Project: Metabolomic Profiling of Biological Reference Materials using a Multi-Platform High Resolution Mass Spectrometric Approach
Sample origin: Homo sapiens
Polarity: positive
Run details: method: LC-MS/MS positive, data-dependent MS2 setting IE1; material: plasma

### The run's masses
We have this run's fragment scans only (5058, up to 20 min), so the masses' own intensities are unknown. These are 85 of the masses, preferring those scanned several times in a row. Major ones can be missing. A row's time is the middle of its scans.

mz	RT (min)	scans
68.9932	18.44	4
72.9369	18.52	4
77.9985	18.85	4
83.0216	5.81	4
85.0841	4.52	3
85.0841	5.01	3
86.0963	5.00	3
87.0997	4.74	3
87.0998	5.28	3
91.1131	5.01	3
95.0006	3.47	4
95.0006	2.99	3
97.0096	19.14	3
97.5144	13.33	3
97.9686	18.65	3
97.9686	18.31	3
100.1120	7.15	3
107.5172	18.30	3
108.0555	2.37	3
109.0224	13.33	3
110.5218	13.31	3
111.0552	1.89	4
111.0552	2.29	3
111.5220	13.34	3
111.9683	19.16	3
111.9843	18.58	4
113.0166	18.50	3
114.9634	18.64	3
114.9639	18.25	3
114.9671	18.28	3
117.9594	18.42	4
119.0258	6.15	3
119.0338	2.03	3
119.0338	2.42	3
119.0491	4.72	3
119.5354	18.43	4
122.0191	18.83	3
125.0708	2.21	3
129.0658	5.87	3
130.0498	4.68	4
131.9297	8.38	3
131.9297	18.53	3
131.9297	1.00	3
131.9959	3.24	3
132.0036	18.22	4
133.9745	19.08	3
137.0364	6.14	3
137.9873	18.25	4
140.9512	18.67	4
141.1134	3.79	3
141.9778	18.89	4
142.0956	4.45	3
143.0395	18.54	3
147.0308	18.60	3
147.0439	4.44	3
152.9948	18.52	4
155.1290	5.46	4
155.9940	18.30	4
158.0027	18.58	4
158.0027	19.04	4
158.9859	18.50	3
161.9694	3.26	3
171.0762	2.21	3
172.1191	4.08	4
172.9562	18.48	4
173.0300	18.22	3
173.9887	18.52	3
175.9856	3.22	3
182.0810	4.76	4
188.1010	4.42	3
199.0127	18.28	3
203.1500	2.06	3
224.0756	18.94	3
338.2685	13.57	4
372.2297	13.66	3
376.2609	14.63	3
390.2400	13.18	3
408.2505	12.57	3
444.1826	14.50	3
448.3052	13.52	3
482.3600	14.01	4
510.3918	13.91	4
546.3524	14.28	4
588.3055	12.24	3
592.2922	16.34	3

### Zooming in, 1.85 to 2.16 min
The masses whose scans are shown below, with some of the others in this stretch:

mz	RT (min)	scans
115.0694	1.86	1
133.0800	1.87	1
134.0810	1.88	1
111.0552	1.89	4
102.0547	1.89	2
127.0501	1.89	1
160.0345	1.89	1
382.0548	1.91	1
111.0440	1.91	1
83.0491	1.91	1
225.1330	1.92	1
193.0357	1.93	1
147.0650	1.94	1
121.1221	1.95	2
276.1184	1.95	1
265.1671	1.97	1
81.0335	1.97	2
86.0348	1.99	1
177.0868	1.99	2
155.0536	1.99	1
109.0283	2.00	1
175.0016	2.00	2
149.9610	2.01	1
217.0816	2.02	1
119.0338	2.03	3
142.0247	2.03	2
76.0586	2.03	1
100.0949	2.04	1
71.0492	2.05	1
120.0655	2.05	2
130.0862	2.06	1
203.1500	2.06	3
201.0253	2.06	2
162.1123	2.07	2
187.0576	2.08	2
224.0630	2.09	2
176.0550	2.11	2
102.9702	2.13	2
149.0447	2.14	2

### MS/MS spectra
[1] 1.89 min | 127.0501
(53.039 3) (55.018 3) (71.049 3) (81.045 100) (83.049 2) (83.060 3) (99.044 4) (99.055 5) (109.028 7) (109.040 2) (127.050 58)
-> Ion C5H7N2O2+, likely [M+H]+ of C5H6N2O2; structure open.
Ranked candidates for C5H6N2O2 [M+H]+:
  4-imidazoleacetic acid, O=C(O)Cc1cnc[nH]1 (0.38)
  4,5-dihydropyrimidine-4-carboxylic acid, O=C(O)C1CC=NC=N1 (0.07)
  not listed (0.55)
Fragment ions:
  127.050 = precursor
  99.055 = C4H7N2O+ (CO lost)
  81.045 = C4H5N2+ (CH2O2 lost)

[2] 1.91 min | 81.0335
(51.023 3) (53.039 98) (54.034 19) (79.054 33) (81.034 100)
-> Composition C5H5O+; not identified further.
Fragment ions:
  81.034 = precursor
  53.039 = C4H5+ (CO lost)

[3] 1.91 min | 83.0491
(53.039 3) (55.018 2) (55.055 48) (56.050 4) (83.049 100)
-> Composition C5H7O+; not identified further. Possibly formed in the source.
Fragment ions:
  83.049 = precursor
  55.055 = C4H7+ (CO lost)
  53.039 = C4H5+ (CH2O lost)

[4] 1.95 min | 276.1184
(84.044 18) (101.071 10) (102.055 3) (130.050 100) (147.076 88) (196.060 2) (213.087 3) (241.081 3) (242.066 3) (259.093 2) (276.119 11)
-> C10H17N3O6, seen as [M+H]+. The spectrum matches gamma-Glutamylglutamine, N=C(O)CCC(N=C(O)CCC(N)C(=O)O)C(=O)O (MSI level 2). Could also be Glu-Gln (NC(=O)CCC(NC(=O)C(N)CCC(=O)O)C(=O)O). (Organic acids and derivatives / Carboxylic acids and derivatives).
Fragment ions:
  276.119 = precursor
  259.093 = C10H15N2O6+ (NH3 lost)
  241.081 = C10H13N2O5+ (H2O + NH3 lost)
  213.087 = C9H13N2O4+ (CH5NO2 lost)
  196.060 = C9H10NO4+
  147.076 = C5H11N2O3+
  130.050 = C5H8NO3+
  102.055 = C4H8NO2+
  101.071 = C4H9N2O+
  84.044 = C4H6NO+

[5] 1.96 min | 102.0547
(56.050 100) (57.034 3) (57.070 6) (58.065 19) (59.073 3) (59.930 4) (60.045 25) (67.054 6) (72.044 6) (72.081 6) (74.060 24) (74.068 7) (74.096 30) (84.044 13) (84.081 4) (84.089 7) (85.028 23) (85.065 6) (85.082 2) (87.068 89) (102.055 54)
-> Ion C4H8NO2+, likely [M+H]+ of C4H7NO2; structure open.
Ranked candidates for C4H7NO2 [M+H]+:
  Acetoacetamide, CC(=O)CC(N)=O (0.09)
  4-aminooxolan-2-one, NC1COC(=O)C1 (0.06)
  Diacetamide, CC(=O)NC(C)=O (0.05)
  N-[(E)-2-hydroxyethenyl]acetamide, CC(=O)NC=CO (0.03)
  not listed (0.77)
Fragment ions:
  102.055 = precursor
  85.028 = C4H5O2+ (NH3 lost)
  84.044 = C4H6NO+ (H2O lost)
  74.060 = C3H8NO+ (CO lost)
  72.044 = C3H6NO+ (CH2O lost)
  60.045 = C2H6NO+ (C2H2O lost)
  58.065 = C3H8N+ (CO2 lost)
  56.050 = C3H6N+ (CH2O2 lost)

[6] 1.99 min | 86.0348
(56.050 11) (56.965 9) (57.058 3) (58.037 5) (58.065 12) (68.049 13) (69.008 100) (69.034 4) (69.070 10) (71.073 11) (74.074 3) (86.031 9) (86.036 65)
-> Ion C2H4N3O+, likely [M+H]+ of C2H3N3O; structure open.
Ranked candidates for C2H3N3O [M+H]+:
  N=c1cn[nH]o1 (0.17)
  cyanourea, N#CNC(N)=O (0.03)
  not listed (0.80)
Fragment ions:
  86.036 = precursor
  69.008 = C2HN2O+ (NH3 lost)

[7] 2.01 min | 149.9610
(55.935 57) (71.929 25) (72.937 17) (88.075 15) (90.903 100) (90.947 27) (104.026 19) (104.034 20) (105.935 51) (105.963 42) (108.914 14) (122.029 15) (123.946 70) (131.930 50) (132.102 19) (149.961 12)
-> Reads as inorganic or metal-containing ion.

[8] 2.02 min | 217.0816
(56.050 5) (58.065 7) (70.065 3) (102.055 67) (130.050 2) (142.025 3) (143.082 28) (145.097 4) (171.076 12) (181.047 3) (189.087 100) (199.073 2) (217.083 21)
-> Ion C8H13N2O5+, likely [M+H]+ of C8H12N2O5; structure open. Class: Carboxylic acids and derivatives.
Ranked candidates:
  2-[4-(carboxymethyl)-3-oxopiperazin-1-yl]acetic acid, O=C(O)CN1CCN(CC(=O)O)C(=O)C1 as [M+H]+ (0.19)
  Ethylenediaminetriacetic acid, O=C(O)CNCCN(CC(=O)O)CC(=O)O as [M+H-H2O]+ (0.13)
  CC(C(=O)O)N1CC(C(=O)O)NCC1=O as [M+H]+ (in silico) (0.03)
  not listed (0.65)
Fragment ions:
  217.083 = precursor
  189.087 = C7H13N2O4+ (CO lost)
  171.076 = C7H11N2O3+ (CH2O2 lost)
  145.097 = C6H13N2O2+ (C2O3 lost)
  143.082 = C6H11N2O2+ (C2H2O3 lost)
  102.055 = C4H8NO2+
  58.065 = C3H8N+
  56.050 = C3H6N+

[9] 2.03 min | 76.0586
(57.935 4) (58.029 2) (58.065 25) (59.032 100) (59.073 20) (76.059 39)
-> Composition C2H7N2O+; not identified further. The selected precursor is its M+1 isotope peak.

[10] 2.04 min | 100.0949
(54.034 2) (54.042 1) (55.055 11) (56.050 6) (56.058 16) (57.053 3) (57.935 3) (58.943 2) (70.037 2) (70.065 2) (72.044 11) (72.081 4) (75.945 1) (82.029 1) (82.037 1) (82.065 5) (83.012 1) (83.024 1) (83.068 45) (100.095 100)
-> Composition C5H11N2+; not identified further. The selected precursor is its M+1 isotope peak.

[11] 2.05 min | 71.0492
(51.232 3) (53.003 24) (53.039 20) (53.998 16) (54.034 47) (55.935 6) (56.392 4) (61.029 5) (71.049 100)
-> Ion formula probably C4H7O+. This scan alone may not settle the call.

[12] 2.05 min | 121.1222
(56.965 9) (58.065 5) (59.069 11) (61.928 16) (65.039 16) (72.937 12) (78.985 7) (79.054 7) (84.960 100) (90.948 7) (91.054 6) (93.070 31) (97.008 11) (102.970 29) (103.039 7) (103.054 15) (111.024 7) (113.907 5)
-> Composition C6H17O2+; not identified further. Another ion of the same compound would help confirm this. Some main peaks are unassigned, so the spectrum may be mixed.

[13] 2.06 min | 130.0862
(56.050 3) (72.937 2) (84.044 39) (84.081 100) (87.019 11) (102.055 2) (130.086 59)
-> Tentatively Pipecolic acid, O=C(O)C1CCCCN1 (C6H11NO2, [M+H]+). Class: Carboxylic acids and derivatives.
Ranked candidates for C6H11NO2 [M+H]+:
  Pipecolic acid, O=C(O)C1CCCCN1 (0.69)
  not listed (0.31)
Fragment ions:
  130.086 = precursor
  84.081 = C5H10N+ (CH2O2 lost)
  84.044 = C4H6NO+ (C2H6O lost)

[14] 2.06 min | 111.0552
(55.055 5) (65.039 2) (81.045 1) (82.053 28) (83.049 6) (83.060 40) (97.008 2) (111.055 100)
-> [M+H]+ of C5H6N2O, probably Imidazole-4-acetaldehyde, O=CCc1c[nH]cn1. Class: Azoles.
Ranked candidates for C5H6N2O [M+H]+:
  Imidazole-4-acetaldehyde, O=CCc1c[nH]cn1 (0.71)
  1,2-dihydropyrazine-2-carbaldehyde, O=CC1C=NC=CN1 (0.04)
  not listed (0.25)
Fragment ions:
  111.055 = precursor
  83.060 = C4H7N2+ (CO lost)
  55.055 = C4H7+ (CN2O lost)

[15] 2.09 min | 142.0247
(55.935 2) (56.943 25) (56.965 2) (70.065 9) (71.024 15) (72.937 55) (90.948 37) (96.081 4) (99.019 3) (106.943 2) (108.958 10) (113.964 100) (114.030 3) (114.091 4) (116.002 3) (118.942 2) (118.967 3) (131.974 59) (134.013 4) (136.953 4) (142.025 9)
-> Reads as inorganic or metal-containing ion.

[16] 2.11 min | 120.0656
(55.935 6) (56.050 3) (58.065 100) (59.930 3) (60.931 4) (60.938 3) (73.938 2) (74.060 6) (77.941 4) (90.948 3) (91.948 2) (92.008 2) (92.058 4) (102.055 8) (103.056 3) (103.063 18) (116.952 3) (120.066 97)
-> Ion formula probably C4H10NO3+. Another ion of the same compound would help confirm this.

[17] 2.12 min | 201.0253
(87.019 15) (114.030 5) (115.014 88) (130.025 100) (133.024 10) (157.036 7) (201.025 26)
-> Ion C5H5N4O5+, likely [M+H]+ of C5H4N4O5; structure open.
Fragment ions:
  201.025 = precursor
  157.036 = C4H5N4O3+ (CO2 lost)
  133.024 = C3H5N2O4+ (C2N2O lost)
  130.025 = C3H4N3O3+ (C2HNO2 lost)
  115.014 = C3H3N2O3+ (C2H2N2O2 lost)
  114.030 = C3H4N3O2+ (C2HNO3 lost)
  87.019 = C2H3N2O2+

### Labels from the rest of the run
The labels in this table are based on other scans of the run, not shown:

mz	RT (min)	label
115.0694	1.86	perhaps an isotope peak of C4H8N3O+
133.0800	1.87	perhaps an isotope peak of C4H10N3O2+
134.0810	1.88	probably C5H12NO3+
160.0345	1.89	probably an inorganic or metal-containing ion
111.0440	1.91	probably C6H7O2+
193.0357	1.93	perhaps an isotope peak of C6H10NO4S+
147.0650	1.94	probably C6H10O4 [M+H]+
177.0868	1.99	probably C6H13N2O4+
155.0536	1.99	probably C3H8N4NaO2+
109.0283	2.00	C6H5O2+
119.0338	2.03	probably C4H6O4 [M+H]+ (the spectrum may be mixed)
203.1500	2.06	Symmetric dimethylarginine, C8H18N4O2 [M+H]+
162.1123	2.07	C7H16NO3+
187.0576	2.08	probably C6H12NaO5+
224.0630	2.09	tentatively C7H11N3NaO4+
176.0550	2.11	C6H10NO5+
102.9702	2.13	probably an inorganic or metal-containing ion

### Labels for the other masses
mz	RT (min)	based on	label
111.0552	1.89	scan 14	likely Imidazole-4-acetaldehyde, C5H6N2O [M+H]+
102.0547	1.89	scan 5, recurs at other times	probably C4H7NO2 [M+H]+ (perhaps background, or a peak's tail)
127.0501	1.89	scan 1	probably C5H6N2O2 [M+H]+
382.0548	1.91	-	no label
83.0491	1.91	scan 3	C5H7O+
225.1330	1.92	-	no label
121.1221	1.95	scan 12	probably C6H17O2+ (the spectrum may be mixed)
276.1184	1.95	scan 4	putatively gamma-Glutamylglutamine or an isomer, C10H17N3O6 [M+H]+
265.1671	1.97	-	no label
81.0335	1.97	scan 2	C5H5O+
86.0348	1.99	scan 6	probably C2H3N3O [M+H]+
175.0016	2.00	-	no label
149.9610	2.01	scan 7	probably an inorganic or metal-containing ion
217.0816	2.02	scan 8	probably C8H12N2O5 [M+H]+
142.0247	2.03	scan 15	probably an inorganic or metal-containing ion
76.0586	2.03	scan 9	perhaps an isotope peak of C2H7N2O+
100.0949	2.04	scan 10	perhaps an isotope peak of C5H11N2+
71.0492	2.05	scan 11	tentatively C4H7O+
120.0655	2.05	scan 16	tentatively C4H10NO3+
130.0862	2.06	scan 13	tentatively Pipecolic acid, C6H11NO2 [M+H]+
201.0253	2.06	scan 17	probably C5H4N4O5 [M+H]+
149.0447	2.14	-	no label